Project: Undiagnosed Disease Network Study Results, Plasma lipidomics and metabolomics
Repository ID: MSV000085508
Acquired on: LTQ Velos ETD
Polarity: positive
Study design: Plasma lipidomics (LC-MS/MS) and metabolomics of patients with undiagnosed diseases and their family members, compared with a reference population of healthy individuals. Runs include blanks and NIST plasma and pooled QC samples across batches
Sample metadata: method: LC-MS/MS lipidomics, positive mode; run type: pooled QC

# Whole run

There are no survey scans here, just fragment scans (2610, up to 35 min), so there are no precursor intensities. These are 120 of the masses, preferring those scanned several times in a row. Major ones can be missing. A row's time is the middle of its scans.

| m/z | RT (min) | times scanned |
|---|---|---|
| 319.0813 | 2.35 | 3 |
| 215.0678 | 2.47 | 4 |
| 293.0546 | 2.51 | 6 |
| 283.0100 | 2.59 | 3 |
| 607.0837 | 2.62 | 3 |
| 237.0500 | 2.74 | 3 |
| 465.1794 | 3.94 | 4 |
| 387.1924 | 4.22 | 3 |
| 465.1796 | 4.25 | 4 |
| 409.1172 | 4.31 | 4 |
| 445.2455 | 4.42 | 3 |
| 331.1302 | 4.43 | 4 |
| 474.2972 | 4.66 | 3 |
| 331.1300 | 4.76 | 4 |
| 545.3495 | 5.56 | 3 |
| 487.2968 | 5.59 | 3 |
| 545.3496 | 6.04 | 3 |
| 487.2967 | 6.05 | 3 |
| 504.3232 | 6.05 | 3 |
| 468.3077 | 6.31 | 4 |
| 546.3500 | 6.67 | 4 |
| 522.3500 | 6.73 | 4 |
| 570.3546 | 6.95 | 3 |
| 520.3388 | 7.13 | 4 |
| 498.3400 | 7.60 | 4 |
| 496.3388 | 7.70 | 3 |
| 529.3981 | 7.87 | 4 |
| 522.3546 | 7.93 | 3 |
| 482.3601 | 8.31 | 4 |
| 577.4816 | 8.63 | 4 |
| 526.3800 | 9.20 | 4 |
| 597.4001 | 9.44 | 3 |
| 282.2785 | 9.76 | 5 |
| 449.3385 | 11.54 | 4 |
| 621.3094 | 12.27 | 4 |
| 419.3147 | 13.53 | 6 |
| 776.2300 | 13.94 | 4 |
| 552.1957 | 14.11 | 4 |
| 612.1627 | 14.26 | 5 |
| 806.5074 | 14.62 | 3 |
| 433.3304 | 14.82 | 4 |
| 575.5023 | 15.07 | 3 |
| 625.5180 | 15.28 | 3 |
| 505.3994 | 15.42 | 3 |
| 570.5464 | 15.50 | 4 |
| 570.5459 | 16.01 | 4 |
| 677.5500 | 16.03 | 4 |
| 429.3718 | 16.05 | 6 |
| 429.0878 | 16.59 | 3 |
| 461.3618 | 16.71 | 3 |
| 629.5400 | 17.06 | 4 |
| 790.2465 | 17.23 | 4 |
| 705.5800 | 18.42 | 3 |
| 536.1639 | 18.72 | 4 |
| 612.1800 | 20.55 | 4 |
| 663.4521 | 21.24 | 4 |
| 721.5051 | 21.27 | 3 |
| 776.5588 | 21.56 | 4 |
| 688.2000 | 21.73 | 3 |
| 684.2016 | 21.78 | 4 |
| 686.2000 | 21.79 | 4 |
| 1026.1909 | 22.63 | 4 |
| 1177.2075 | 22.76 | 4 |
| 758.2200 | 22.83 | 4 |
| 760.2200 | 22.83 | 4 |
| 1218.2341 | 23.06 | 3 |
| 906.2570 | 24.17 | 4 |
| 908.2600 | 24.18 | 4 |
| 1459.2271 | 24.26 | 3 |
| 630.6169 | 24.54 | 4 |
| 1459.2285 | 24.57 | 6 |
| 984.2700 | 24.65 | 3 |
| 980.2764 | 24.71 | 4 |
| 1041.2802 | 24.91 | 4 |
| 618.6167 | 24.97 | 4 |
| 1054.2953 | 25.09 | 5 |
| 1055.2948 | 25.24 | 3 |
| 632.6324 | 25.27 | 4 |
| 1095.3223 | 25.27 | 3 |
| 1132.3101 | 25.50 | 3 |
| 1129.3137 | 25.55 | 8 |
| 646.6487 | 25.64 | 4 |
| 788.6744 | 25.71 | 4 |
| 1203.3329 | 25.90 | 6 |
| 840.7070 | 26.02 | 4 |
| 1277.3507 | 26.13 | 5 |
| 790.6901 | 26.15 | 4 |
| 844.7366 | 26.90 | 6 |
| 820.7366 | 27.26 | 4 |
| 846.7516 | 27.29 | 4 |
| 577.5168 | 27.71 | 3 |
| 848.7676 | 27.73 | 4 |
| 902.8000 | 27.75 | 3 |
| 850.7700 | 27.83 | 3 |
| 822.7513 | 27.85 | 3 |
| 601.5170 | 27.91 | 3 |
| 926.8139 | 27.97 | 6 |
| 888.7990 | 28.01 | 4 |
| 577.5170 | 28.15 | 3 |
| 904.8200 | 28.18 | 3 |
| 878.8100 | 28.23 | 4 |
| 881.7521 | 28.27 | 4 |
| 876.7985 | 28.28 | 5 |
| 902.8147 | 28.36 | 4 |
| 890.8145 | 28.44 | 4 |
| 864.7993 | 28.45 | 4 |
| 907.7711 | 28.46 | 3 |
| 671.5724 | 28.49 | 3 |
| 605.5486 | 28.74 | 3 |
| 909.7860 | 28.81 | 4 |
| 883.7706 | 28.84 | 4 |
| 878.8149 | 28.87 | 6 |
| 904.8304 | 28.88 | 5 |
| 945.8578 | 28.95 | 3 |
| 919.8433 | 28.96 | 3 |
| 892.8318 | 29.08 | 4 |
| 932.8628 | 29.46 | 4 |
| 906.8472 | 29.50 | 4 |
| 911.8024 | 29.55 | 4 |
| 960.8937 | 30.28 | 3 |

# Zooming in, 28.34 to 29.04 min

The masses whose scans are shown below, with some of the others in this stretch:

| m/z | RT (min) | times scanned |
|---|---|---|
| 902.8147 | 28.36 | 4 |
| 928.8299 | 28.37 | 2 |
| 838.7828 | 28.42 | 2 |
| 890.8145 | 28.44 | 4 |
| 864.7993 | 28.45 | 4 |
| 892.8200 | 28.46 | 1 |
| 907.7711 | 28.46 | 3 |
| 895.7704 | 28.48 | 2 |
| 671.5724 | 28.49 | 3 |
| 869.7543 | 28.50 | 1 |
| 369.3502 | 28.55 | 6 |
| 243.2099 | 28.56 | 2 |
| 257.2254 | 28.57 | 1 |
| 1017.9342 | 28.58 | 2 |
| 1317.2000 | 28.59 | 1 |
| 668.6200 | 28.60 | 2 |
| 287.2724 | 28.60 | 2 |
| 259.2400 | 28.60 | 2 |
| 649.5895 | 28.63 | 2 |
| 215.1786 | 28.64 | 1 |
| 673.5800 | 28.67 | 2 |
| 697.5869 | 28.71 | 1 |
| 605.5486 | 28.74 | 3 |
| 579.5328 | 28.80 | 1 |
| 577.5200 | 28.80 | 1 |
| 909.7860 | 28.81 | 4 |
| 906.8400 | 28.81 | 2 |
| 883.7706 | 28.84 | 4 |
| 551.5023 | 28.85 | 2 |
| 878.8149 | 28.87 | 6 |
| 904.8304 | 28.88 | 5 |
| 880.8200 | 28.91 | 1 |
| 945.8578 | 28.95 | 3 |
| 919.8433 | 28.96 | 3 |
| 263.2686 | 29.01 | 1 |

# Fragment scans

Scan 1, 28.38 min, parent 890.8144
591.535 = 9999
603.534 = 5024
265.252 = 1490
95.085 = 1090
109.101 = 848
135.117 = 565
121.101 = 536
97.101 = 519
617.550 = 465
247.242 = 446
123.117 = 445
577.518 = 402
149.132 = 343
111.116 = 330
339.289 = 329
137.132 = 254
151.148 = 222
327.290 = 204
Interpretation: Level 3: TG 53:2 | C56H104O6 | [M+NH4]+.
Assigned peaks: 95.085 = C7H11+ | 97.101 = C7H13+ | 109.101 = C8H13+ | 121.101 = C9H13+ | 123.117 = C9H15+ | 135.117 = C10H15+ | 247.242 = C18H31+ | 265.252 = C18H33O+ | 577.518 = C37H69O4+ | 591.535 = C38H71O4+ | 603.534 = C39H71O4+ | 617.550 = C40H73O4+

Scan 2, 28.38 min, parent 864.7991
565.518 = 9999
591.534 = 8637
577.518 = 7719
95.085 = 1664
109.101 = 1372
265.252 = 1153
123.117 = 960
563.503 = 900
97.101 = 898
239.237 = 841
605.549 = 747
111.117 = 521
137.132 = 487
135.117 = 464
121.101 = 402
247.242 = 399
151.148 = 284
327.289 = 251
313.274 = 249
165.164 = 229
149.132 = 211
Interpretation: Level 3: TG 51:1 | C54H102O6 | [M+NH4]+.
Assigned peaks: 95.085 = C7H11+ | 97.101 = C7H13+ | 109.101 = C8H13+ | 111.117 = C8H15+ | 121.101 = C9H13+ | 123.117 = C9H15+ | 135.117 = C10H15+ | 137.132 = C10H17+ | 239.237 = C16H31O+ | 265.252 = C18H33O+ | 563.503 = C36H67O4+ | 565.518 = C36H69O4+ | 577.518 = C37H69O4+ | 591.534 = C38H71O4+ | 605.549 = C39H73O4+

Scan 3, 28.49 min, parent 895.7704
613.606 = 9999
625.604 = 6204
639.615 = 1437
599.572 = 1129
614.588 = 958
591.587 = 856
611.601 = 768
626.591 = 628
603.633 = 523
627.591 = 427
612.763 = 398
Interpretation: Appears at about the same time as scan 1, and together they fit one molecule, C56H104O6, as [M+NH4]+ there and [M+Na]+ here. The ion is then C56H104NaO6+.

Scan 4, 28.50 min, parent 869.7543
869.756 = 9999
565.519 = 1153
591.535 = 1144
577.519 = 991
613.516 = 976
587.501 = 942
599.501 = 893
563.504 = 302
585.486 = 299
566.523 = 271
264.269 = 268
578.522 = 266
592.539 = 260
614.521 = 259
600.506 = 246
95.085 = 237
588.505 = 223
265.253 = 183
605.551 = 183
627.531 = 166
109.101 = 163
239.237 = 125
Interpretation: Elutes with scan 2, and together they fit one molecule, C54H102O6, as [M+NH4]+ there and [M+Na]+ here. So this ion is probably C54H102NaO6+.
Assigned peaks: 95.085 = C7H11+ | 109.101 = C8H13+ | 239.237 = C16H31O+ | 265.253 = C18H33O+ | 563.504 = C36H67O4+ | 565.519 = C36H69O4+ | 577.519 = C37H69O4+ | 585.486 = C36H66NaO4+ | 591.535 = C38H71O4+ | 599.501 = C37H68NaO4+ | 605.551 = C39H73O4+ | 613.516 = C38H70NaO4+ | 627.531 = C39H72NaO4+ | 869.756 = C54H102NaO6+ precursor

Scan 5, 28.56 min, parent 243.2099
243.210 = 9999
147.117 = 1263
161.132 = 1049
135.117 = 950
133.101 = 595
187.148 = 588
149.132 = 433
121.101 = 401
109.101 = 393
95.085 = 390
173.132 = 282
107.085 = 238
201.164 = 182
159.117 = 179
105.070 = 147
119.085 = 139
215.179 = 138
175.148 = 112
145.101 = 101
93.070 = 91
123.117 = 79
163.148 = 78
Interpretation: Ion formula C18H27+; adduct and structure open. (p = 1.00).
Assigned peaks: 93.070 = C7H9+ loss of C11H18 | 95.085 = C7H11+ loss of C11H16 | 105.070 = C8H9+ loss of C10H18 | 107.085 = C8H11+ loss of C10H16 | 109.101 = C8H13+ loss of C10H14 | 119.085 = C9H11+ loss of C9H16 | 121.101 = C9H13+ loss of C9H14 | 123.117 = C9H15+ loss of C9H12 | 133.101 = C10H13+ loss of C8H14 | 135.117 = C10H15+ loss of C8H12 | 145.101 = C11H13+ loss of C7H14 | 147.117 = C11H15+ loss of C7H12 | 149.132 = C11H17+ loss of C7H10 | 159.117 = C12H15+ loss of C6H12 | 161.132 = C12H17+ loss of C6H10 | 163.148 = C12H19+ loss of C6H8 | 173.132 = C13H17+ loss of C5H10 | 175.148 = C13H19+ loss of C5H8 | 187.148 = C14H19+ loss of C4H8 | 201.164 = C15H21+ loss of C3H6 | 215.179 = C16H23+ loss of C2H4 | 243.210 = C18H27+ precursor

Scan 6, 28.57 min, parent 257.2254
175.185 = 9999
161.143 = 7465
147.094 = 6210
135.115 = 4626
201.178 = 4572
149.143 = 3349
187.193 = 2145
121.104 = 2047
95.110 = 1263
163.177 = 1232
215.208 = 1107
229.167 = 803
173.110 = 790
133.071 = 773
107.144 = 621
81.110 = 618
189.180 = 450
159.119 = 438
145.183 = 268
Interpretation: Ion formula C19H29+; adduct and structure open. A better scan would help confirm this. Much of the strong signal is not assigned to this ion.

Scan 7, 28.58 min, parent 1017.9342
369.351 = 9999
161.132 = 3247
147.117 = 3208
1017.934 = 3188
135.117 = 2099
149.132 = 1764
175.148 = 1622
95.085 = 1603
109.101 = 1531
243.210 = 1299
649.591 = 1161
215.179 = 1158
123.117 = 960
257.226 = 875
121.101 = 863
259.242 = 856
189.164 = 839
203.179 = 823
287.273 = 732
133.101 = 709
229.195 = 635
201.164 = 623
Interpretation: Fragments with one fitting formula: 161.132 C12H17+, 149.132 C11H17+, 147.117 C11H15+, 135.117 C10H15+, 133.101 C10H13+, 123.117 C9H15+, 121.101 C9H13+, 109.101 C8H13+, 95.085 C7H11+.

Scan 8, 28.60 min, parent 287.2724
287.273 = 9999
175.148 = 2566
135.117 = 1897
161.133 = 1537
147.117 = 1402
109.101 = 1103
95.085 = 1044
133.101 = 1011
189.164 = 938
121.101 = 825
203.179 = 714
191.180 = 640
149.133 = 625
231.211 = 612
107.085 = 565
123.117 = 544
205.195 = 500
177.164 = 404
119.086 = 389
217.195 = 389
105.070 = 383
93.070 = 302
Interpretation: Ion formula C21H35+; adduct and structure open. (p = 0.99).
Assigned peaks: 93.070 = C7H9+ loss of C14H26 | 95.085 = C7H11+ loss of C14H24 | 105.070 = C8H9+ loss of C13H26 | 107.085 = C8H11+ loss of C13H24 | 109.101 = C8H13+ loss of C13H22 | 119.086 = C9H11+ loss of C12H24 | 121.101 = C9H13+ loss of C12H22 | 123.117 = C9H15+ loss of C12H20 | 133.101 = C10H13+ loss of C11H22 | 135.117 = C10H15+ loss of C11H20 | 147.117 = C11H15+ loss of C10H20 | 149.133 = C11H17+ loss of C10H18 | 161.133 = C12H17+ loss of C9H18 | 175.148 = C13H19+ loss of C8H16 | 177.164 = C13H21+ loss of C8H14 | 189.164 = C14H21+ loss of C7H14 | 191.180 = C14H23+ loss of C7H12 | 203.179 = C15H23+ loss of C6H12 | 205.195 = C15H25+ loss of C6H10 | 217.195 = C16H25+ loss of C5H10 | 231.211 = C17H27+ loss of C4H8 | 287.273 = C21H35+ precursor

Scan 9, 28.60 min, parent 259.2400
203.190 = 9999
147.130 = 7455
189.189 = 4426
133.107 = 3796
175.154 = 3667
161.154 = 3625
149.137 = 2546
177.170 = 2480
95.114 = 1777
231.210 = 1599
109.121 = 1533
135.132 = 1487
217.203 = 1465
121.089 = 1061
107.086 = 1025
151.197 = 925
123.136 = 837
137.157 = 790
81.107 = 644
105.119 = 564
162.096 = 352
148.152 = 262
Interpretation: Ion formula C19H31+; adduct and structure open. A better scan would help confirm this. Much of the strong signal is not assigned to this ion.

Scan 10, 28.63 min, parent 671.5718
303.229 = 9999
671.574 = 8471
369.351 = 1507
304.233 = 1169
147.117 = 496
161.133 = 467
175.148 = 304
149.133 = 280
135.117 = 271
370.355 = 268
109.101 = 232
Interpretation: A weak lead: CE 18:2, C45H76O2, [M+Na]+. (p = 0.58).
Assigned peaks: 147.117 = C11H15+ | 161.133 = C12H17+ | 303.229 = C18H32NaO2+ | 369.351 = C27H45+ | 671.574 = C45H76NaO2+ precursor

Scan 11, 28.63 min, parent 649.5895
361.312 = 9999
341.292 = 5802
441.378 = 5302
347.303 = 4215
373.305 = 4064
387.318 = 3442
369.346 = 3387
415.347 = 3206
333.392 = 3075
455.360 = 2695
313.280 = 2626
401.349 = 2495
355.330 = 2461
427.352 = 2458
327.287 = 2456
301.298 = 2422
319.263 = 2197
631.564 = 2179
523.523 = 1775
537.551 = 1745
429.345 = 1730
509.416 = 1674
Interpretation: Best ion formula, uncertain: C45H77O2+. A better scan would help confirm this. Much of the strong signal is not assigned to this ion.

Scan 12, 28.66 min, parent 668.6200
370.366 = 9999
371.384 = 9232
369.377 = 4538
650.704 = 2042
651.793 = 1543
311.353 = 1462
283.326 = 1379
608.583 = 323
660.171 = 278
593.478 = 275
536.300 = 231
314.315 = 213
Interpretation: Ion formula C41H82NO5+; adduct and structure open. A better scan would help confirm this. Much of the strong signal is not assigned to this ion.

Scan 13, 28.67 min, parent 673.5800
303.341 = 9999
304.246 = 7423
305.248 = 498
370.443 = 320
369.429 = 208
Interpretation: Best ion formula, uncertain: C45H76NaO2+. The selected precursor is its M+2 isotope peak.

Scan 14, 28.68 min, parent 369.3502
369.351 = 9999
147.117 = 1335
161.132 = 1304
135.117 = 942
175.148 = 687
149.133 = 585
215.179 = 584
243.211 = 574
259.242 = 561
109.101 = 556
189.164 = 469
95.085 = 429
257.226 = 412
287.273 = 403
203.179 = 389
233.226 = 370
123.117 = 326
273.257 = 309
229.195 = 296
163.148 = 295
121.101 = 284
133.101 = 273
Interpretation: Ion formula C27H45+; adduct and structure open. (p = 1.00). Likely class: Steroids and steroid derivatives.
Assigned peaks: 95.085 = C7H11+ | 109.101 = C8H13+ | 121.101 = C9H13+ | 123.117 = C9H15+ | 133.101 = C10H13+ | 135.117 = C10H15+ | 147.117 = C11H15+ | 149.133 = C11H17+ | 161.132 = C12H17+ | 163.148 = C12H19+ | 175.148 = C13H19+ loss of C14H26 | 189.164 = C14H21+ loss of C13H24 | 203.179 = C15H23+ loss of C12H22 | 215.179 = C16H23+ loss of C11H22 | 229.195 = C17H25+ loss of C10H20 | 233.226 = C17H29+ loss of C10H16 | 243.211 = C18H27+ loss of C9H18 | 257.226 = C19H29+ loss of C8H16 | 259.242 = C19H31+ loss of C8H14 | 273.257 = C20H33+ loss of C7H12 | 287.273 = C21H35+ loss of C6H10 | 369.351 = C27H45+ precursor

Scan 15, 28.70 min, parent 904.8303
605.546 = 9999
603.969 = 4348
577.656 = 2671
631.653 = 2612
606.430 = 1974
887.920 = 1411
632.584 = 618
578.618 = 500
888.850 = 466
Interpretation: Best ion formula, uncertain: C57H110NO6+.

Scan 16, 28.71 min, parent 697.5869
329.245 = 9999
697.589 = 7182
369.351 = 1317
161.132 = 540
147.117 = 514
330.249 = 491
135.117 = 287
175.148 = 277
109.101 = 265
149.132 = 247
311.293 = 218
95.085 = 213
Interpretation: Likely formula C47H78O2 ([M+Na]+, ion C47H78NaO2+). (p = 0.95). Likely class: Steroids and steroid derivatives.
Assigned peaks: 147.117 = C11H15+ | 161.132 = C12H17+ | 329.245 = C20H34NaO2+ | 369.351 = C27H45+ | 697.589 = C47H78NaO2+ precursor

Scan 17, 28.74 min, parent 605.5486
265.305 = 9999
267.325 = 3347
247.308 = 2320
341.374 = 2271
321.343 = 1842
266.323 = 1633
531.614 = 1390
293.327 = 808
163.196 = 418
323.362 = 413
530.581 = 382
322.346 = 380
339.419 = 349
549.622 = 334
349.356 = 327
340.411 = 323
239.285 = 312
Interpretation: Best ion formula, uncertain: C39H73O4+. A better scan would help confirm this.

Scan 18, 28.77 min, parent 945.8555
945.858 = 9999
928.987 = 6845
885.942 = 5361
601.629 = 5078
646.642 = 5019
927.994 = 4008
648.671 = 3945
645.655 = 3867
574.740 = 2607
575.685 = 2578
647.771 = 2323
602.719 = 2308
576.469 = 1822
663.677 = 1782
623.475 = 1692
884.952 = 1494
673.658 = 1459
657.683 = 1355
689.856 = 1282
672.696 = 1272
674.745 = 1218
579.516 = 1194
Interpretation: Best ion formula, uncertain: C59H113N2O6+. This ion alone may not settle the call.

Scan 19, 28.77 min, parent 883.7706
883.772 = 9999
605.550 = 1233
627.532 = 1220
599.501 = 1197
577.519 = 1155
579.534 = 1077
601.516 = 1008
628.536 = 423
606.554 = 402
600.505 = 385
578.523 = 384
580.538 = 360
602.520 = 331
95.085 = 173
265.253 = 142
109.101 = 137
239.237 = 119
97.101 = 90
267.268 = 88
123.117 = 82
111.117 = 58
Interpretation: Likely formula C55H104O6 ([M+Na]+, ion C55H104NaO6+). (p = 0.99). Likely class: Glycerolipids.
Assigned peaks: 95.085 = C7H11+ | 97.101 = C7H13+ | 109.101 = C8H13+ | 111.117 = C8H15+ | 123.117 = C9H15+ | 239.237 = C16H31O+ | 265.253 = C18H33O+ | 267.268 = C18H35O+ | 577.519 = C37H69O4+ | 599.501 = C37H68NaO4+ | 627.532 = C39H72NaO4+ | 883.772 = C55H104NaO6+ precursor

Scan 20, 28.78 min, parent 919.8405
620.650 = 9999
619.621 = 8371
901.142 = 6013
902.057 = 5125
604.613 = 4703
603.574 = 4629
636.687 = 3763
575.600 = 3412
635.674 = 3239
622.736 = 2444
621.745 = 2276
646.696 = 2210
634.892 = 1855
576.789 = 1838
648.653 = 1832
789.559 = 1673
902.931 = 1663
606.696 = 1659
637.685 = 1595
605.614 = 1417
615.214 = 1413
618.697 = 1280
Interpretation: Best ion formula, uncertain: C57H111N2O6+. This ion alone may not settle the call.

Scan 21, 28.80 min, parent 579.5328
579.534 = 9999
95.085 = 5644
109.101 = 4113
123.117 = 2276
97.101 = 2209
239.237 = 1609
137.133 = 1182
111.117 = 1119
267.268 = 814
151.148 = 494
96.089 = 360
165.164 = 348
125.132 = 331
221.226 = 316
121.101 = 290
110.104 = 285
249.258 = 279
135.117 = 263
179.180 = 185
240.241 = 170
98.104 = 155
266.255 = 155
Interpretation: Best ion formula, uncertain: C37H71O4+.
Assigned peaks: 95.085 = C7H11+ | 97.101 = C7H13+ | 109.101 = C8H13+ | 111.117 = C8H15+ | 121.101 = C9H13+ | 123.117 = C9H15+ | 125.132 = C9H17+ | 135.117 = C10H15+ | 137.133 = C10H17+ | 151.148 = C11H19+ | 165.164 = C12H21+ | 221.226 = C16H29+ | 239.237 = C16H31O+ | 249.258 = C18H33+ | 267.268 = C18H35O+ | 579.534 = C37H71O4+ precursor

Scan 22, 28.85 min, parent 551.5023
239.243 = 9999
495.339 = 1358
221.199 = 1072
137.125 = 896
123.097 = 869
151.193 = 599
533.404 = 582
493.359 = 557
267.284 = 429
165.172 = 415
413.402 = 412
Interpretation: Ion formula C35H67O4+; adduct and structure open. A better scan would help confirm this.

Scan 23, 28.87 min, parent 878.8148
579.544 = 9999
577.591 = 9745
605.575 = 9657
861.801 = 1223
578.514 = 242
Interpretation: Comes out with scan 19, and the two masses fit one molecule, C55H104O6, as [M+Na]+ there and [M+NH4]+ here. So this ion is probably C55H108NO6+.
Assigned peaks: 577.591 = C39H77O2+

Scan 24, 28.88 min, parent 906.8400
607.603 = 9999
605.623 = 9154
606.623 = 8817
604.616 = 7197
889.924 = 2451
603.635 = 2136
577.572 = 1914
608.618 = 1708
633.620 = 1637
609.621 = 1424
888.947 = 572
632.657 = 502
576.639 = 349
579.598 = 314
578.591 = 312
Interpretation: Best ion formula, uncertain: C57H110NO6+.

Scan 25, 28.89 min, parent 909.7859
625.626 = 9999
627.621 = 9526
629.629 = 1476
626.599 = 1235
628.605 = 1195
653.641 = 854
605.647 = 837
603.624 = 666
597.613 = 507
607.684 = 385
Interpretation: Ion formula C57H106NaO6+; adduct and structure open. A better scan would help confirm this.

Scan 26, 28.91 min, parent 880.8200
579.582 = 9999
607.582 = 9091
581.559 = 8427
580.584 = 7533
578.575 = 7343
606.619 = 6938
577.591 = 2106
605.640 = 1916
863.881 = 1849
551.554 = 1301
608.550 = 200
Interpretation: Best ion formula, uncertain: C55H108NO6+. The selected precursor is its M+2 isotope peak.

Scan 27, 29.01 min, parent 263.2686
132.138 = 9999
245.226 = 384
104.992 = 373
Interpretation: Best ion formula, uncertain: C14H35N2O2+. (p = 0.74).
Assigned peaks: 132.138 = C7H18NO+ loss of C7H17NO

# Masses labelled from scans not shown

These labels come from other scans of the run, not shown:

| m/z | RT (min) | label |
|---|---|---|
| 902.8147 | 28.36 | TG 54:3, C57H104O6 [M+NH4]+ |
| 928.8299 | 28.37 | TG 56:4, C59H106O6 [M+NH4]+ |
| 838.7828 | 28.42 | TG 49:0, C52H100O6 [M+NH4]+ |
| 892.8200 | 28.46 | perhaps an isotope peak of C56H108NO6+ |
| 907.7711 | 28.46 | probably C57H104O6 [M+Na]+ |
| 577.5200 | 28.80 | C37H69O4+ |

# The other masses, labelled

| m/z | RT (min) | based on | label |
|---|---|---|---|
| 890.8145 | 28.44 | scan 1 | TG 53:2, C56H104O6 [M+NH4]+ |
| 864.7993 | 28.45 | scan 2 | TG 51:1, C54H102O6 [M+NH4]+ |
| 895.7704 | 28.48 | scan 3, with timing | probably [M+Na]+ of the molecule that gives 890.8145 (TG 53:2) |
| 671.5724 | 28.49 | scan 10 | tentatively CE 18:2, C45H76O2 [M+Na]+ |
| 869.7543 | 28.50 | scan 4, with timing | probably [M+Na]+ of the molecule that gives 864.7993 (TG 51:1) |
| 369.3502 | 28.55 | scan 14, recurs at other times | C27H45+ (perhaps background, or a peak's tail) |
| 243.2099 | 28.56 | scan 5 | C18H27+ |
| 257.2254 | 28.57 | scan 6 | probably C19H29+ (the spectrum may be mixed) |
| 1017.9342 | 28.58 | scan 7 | unknown |
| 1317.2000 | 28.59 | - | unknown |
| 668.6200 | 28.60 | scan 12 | probably C41H82NO5+ (the spectrum may be mixed) |
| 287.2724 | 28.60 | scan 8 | C21H35+ |
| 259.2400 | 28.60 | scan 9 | probably C19H31+ (the spectrum may be mixed) |
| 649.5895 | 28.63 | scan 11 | tentatively C45H77O2+ (the spectrum may be mixed) |
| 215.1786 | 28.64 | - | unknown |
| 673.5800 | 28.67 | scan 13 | perhaps an isotope peak of C45H76NaO2+ |
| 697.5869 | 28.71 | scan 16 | probably C47H78O2 [M+Na]+ |
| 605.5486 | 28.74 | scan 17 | tentatively C39H73O4+ |
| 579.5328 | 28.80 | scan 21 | tentatively C37H71O4+ |
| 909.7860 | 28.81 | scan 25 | probably C57H106NaO6+ |
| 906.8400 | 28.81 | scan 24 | perhaps an isotope peak of C57H110NO6+ |
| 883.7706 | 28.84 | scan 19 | probably C55H104O6 [M+Na]+ |
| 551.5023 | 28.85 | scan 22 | probably C35H67O4+ |
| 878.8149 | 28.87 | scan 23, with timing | probably [M+NH4]+ of the molecule that gives 883.7706 (C55H104O6) |
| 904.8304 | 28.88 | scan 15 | tentatively C57H110NO6+ |
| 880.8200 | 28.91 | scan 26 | perhaps an isotope peak of C55H108NO6+ |
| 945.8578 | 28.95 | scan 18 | tentatively C59H113N2O6+ |
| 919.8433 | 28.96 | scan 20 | tentatively C57H111N2O6+ |
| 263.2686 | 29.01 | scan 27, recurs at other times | tentatively C14H35N2O2+ (perhaps background, or a peak's tail) |

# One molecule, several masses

- At 28.44 min, 2 masses probably come from one molecule, TG 53:2 (C56H104O6): 890.8145 [M+NH4]+ and 895.7704 [M+Na]+.
- At 28.45 min, 2 masses probably come from one molecule, TG 51:1 (C54H102O6): 864.7993 [M+NH4]+ and 869.7543 [M+Na]+.
- At 28.84 min, 2 masses probably come from one molecule, C55H104O6: 883.7706 [M+Na]+ and 878.8149 [M+NH4]+.